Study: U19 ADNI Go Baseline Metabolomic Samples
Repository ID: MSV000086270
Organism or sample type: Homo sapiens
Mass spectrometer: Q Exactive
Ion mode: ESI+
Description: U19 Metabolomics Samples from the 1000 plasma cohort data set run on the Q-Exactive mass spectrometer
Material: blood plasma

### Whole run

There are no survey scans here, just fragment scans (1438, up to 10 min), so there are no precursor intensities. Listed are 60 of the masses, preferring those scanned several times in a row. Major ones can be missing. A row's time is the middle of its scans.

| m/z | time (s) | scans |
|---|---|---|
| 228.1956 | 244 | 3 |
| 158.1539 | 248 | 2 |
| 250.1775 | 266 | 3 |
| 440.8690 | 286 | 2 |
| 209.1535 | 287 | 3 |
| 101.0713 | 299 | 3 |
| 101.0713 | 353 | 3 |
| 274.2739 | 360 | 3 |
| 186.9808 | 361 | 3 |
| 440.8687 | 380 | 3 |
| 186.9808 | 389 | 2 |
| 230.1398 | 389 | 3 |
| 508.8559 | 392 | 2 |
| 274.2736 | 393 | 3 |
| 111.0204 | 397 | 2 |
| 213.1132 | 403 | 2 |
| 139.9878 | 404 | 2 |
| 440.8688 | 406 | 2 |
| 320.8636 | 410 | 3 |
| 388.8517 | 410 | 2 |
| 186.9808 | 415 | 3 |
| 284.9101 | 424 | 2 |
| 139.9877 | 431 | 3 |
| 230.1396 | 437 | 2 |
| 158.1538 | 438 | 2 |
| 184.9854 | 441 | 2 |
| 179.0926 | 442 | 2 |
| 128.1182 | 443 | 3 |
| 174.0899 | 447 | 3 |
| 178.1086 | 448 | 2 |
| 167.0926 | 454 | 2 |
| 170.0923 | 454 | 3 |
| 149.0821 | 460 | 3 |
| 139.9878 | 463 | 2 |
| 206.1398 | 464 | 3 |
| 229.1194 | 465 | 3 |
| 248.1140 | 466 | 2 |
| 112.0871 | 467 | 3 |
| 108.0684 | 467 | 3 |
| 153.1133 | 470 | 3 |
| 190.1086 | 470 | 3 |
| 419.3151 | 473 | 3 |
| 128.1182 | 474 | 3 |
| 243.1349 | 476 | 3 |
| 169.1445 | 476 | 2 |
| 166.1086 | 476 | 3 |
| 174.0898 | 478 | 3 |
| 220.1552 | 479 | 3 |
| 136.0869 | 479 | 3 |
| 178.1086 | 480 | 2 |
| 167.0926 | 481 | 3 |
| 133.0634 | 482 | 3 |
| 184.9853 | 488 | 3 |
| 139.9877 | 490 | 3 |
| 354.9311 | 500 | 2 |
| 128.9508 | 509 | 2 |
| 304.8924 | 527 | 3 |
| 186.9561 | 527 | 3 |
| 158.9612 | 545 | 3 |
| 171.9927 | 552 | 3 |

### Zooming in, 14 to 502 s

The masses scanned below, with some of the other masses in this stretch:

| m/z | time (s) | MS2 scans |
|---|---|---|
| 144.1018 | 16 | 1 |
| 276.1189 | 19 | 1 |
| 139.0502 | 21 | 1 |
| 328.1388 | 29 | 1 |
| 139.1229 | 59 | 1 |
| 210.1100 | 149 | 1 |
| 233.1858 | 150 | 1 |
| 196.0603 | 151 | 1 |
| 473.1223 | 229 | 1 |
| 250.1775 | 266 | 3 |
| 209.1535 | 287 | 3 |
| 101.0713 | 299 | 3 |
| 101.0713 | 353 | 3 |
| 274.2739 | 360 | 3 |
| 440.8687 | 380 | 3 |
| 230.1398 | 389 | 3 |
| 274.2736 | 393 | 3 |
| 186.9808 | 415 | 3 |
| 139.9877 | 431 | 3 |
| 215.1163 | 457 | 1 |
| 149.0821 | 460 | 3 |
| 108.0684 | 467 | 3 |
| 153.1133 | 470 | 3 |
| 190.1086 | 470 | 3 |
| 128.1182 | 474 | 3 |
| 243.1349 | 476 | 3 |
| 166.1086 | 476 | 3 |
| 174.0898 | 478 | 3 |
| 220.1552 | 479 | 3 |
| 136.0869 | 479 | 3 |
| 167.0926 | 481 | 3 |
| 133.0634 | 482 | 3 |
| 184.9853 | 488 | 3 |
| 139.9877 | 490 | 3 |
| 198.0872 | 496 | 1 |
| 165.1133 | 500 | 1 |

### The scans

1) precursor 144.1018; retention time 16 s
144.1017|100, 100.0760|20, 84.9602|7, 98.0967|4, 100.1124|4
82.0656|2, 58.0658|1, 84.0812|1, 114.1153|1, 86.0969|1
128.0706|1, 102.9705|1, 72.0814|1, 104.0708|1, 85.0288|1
The ion is C7H14NO2+.
Annotated peaks: m/z 58.0658 C3H8N+ (C4H6O2 lost) | m/z 82.0656 C5H8N+ (C2H6O2 lost) | m/z 84.0812 C5H10N+ (C2H4O2 lost) | m/z 86.0969 C5H12N+ (C2H2O2 lost) | m/z 98.0967 C6H12N+ (CH2O2 lost) | m/z 100.0760 C5H10NO+ (C2H4O lost) | m/z 100.1124 C6H14N+ (CO2 lost) | m/z 128.0706 C6H10NO2+ (CH4 lost) | m/z 144.1017 C7H14NO2+ precursor

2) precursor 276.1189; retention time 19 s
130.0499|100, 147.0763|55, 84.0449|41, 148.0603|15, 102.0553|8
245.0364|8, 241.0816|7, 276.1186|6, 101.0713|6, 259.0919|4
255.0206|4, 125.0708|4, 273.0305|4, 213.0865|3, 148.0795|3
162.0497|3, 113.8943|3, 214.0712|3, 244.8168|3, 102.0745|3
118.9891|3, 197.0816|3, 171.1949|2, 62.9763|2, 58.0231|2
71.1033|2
The ion is C10H18N3O6+. Likely class: Carboxylic acids and derivatives.
Annotated peaks: m/z 84.0449 C4H6NO+ | m/z 101.0713 C4H9N2O+ | m/z 102.0553 C4H8NO2+ | m/z 130.0499 C5H8NO3+ | m/z 147.0763 C5H11N2O3+ | m/z 148.0603 C5H10NO4+ | m/z 241.0816 C10H13N2O5+ (H2O + NH3 lost) | m/z 259.0919 C10H15N2O6+ (NH3 lost) | m/z 276.1186 C10H18N3O6+ precursor

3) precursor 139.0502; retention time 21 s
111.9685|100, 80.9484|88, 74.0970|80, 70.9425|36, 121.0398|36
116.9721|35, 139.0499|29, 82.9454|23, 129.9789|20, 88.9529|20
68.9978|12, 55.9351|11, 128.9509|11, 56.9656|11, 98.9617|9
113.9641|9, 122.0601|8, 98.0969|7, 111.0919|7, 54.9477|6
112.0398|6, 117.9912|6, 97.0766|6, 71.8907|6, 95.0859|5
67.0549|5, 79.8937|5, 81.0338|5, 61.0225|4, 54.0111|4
Ion C6H7N2O2+, likely [M+H]+ of C6H6N2O2; structure open. Some main peaks are unassigned, so the spectrum may be mixed.

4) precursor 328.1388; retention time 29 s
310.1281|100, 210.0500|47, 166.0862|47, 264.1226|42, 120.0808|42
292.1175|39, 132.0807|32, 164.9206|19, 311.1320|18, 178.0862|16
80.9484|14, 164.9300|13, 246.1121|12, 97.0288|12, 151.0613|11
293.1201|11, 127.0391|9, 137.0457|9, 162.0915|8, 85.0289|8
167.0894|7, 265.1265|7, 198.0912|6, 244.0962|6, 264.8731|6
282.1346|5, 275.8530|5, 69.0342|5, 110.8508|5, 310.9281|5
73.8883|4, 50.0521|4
Ion C15H22NO7+, likely [M+H]+ of C15H21NO7; structure open.
Annotated peaks: m/z 69.0342 C4H5O+ | m/z 85.0289 C4H5O2+ | m/z 97.0288 C5H5O2+ | m/z 120.0808 C8H10N+ | m/z 127.0391 C6H7O3+ | m/z 132.0807 C9H10N+ | m/z 162.0915 C10H12NO+ | m/z 166.0862 C9H12NO2+ | m/z 178.0862 C10H12NO2+ | m/z 198.0912 C13H12NO+ | m/z 244.0962 C14H14NO3+ | m/z 246.1121 C14H16NO3+ | m/z 264.1226 C14H18NO4+ (CH2O2 + H2O lost) | m/z 282.1346 C14H20NO5+ (CH2O2 lost) | m/z 292.1175 C15H18NO5+ (2 H2O lost) | m/z 310.1281 C15H20NO6+ (H2O lost)

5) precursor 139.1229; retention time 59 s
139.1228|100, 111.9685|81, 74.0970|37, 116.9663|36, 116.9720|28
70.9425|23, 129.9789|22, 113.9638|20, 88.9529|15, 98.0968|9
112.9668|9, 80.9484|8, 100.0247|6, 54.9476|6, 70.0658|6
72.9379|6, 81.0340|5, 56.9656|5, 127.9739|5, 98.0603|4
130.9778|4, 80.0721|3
Ion formula probably C8H15N2+. This spectrum alone may not be enough to confirm it. Some main peaks are unassigned, so the spectrum may be mixed.

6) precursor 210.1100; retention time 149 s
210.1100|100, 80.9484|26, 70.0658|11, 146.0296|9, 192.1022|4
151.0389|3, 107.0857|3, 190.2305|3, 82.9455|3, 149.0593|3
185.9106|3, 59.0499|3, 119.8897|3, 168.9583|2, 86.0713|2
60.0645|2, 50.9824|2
The ion is C9H17NNaO3+. Another ion of the same compound would help confirm this.

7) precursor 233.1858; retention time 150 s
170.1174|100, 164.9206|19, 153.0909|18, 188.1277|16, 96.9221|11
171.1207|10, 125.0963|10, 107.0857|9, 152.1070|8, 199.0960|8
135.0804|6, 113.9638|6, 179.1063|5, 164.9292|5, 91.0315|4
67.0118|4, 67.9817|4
Ion C11H25N2O3+, likely [M+NH4]+ of C11H21NO3; structure open.
Possible structures for C11H21NO3 [M+NH4]+ (probability): ethyl 9-amino-9-oxononanoate, CCOC(=O)CCCCCCCC(N)=O (24%) | CN(C)C(=O)CCCCCCCC(=O)O (in silico) (5%) | none of these (71%)
Annotated peaks: m/z 107.0857 C8H11+ | m/z 125.0963 C8H13O+ | m/z 152.1070 C9H14NO+ | m/z 170.1174 C9H16NO2+ | m/z 188.1277 C9H18NO3+ (C2H7N lost)

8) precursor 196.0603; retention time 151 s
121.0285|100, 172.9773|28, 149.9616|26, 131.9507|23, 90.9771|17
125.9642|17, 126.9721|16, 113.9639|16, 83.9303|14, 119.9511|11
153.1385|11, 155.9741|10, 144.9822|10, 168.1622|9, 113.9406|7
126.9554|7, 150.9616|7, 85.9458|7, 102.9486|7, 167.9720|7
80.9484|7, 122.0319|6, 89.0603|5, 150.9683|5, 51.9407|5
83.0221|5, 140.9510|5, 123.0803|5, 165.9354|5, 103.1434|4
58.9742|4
The ion is C9H10NO4+. Some main peaks are unassigned, so the spectrum may be mixed.

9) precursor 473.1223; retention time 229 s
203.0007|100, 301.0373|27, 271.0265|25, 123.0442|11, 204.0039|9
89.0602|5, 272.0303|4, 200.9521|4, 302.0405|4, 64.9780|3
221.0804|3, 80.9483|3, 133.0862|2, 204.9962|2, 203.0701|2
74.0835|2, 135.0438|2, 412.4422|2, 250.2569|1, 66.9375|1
Small ions: 123.0442 C7H7O2+, 89.0602 C4H9O2+.

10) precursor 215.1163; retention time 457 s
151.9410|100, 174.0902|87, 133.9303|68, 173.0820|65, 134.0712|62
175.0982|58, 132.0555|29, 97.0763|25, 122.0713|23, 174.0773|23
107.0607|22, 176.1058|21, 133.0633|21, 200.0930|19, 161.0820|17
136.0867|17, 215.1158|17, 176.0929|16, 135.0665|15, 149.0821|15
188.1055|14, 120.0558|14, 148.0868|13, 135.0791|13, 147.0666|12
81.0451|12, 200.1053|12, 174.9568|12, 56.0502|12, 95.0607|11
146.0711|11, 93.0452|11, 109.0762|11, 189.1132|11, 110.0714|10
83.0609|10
Neutral losses: HCN to 188.1055. Small ions: 174.0773 C8H8N5+, 173.0820 C9H9N4+, 161.0820 C8H9N4+, 149.0821 C7H9N4+, 148.0868 C8H10N3+, 147.0666 C7H7N4+, 146.0711 C8H8N3+, 109.0762 C6H9N2+, 107.0607 C6H7N2+, 97.0763 C5H9N2+, 95.0607 C5H7N2+, 93.0452 C5H5N2+, 83.0609 C4H7N2+, 81.0451 C4H5N2+.

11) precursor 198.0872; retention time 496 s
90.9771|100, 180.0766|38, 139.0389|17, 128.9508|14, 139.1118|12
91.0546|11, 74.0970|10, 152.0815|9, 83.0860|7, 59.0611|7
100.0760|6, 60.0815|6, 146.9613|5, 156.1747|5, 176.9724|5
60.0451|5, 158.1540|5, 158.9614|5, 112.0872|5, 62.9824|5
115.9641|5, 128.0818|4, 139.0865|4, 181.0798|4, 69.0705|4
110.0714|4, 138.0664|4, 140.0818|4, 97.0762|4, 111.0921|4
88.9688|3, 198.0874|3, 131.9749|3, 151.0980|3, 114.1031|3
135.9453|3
Ion formula probably C8H12N3O3+. This spectrum alone may not be enough to confirm it. Some main peaks are unassigned, so the spectrum may be mixed.

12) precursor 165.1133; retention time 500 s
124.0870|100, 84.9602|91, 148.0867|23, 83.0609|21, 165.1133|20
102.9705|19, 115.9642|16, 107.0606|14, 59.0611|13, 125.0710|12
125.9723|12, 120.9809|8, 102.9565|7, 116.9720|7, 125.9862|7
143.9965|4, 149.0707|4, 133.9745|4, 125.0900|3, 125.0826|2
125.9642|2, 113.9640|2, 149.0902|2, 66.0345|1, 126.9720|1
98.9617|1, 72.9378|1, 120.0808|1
Ion formula probably C8H13N4+.
Annotated peaks: m/z 59.0611 C2H7N2+ | m/z 83.0609 C4H7N2+ (C4H6N2 lost) | m/z 107.0606 C6H7N2+ (C2H6N2 lost) | m/z 124.0870 C6H10N3+ (C2H3N lost) | m/z 148.0867 C8H10N3+ (NH3 lost) | m/z 165.1133 C8H13N4+ precursor

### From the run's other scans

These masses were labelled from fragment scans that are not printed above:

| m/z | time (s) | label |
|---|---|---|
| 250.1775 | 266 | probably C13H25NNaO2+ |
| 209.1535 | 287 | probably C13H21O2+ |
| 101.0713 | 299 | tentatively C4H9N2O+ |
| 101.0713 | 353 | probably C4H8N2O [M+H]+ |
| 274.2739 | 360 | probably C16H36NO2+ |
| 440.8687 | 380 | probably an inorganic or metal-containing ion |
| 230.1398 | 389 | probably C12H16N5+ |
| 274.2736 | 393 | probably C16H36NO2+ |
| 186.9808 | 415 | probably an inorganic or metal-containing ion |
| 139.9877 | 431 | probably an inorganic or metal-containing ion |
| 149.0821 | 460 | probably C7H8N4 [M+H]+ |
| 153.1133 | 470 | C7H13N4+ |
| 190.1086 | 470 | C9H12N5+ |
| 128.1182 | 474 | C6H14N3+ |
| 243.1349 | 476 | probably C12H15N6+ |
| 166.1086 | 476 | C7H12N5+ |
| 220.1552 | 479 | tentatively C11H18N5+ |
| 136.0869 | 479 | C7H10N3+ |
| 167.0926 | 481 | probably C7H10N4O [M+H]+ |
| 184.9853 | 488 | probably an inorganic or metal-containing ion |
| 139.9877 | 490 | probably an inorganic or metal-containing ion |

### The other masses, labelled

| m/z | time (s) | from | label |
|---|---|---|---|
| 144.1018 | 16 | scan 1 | C7H14NO2+ |
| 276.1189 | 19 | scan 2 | C10H18N3O6+ |
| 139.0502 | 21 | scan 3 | probably C6H6N2O2 [M+H]+ (the spectrum may be mixed) |
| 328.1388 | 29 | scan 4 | probably C15H21NO7 [M+H]+ |
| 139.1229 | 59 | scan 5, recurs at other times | tentatively C8H15N2+ (the spectrum may be mixed) (perhaps background, or a peak's tail) |
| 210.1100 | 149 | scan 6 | probably C9H17NNaO3+ |
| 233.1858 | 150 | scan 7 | probably C11H21NO3 [M+NH4]+ |
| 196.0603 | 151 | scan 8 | probably C9H10NO4+ (the spectrum may be mixed) |
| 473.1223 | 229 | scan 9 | unknown |
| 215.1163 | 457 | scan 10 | unknown |
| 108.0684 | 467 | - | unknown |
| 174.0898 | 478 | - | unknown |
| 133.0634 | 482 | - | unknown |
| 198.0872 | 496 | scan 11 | tentatively C8H12N3O3+ (the spectrum may be mixed) |
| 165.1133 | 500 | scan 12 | tentatively C8H13N4+ |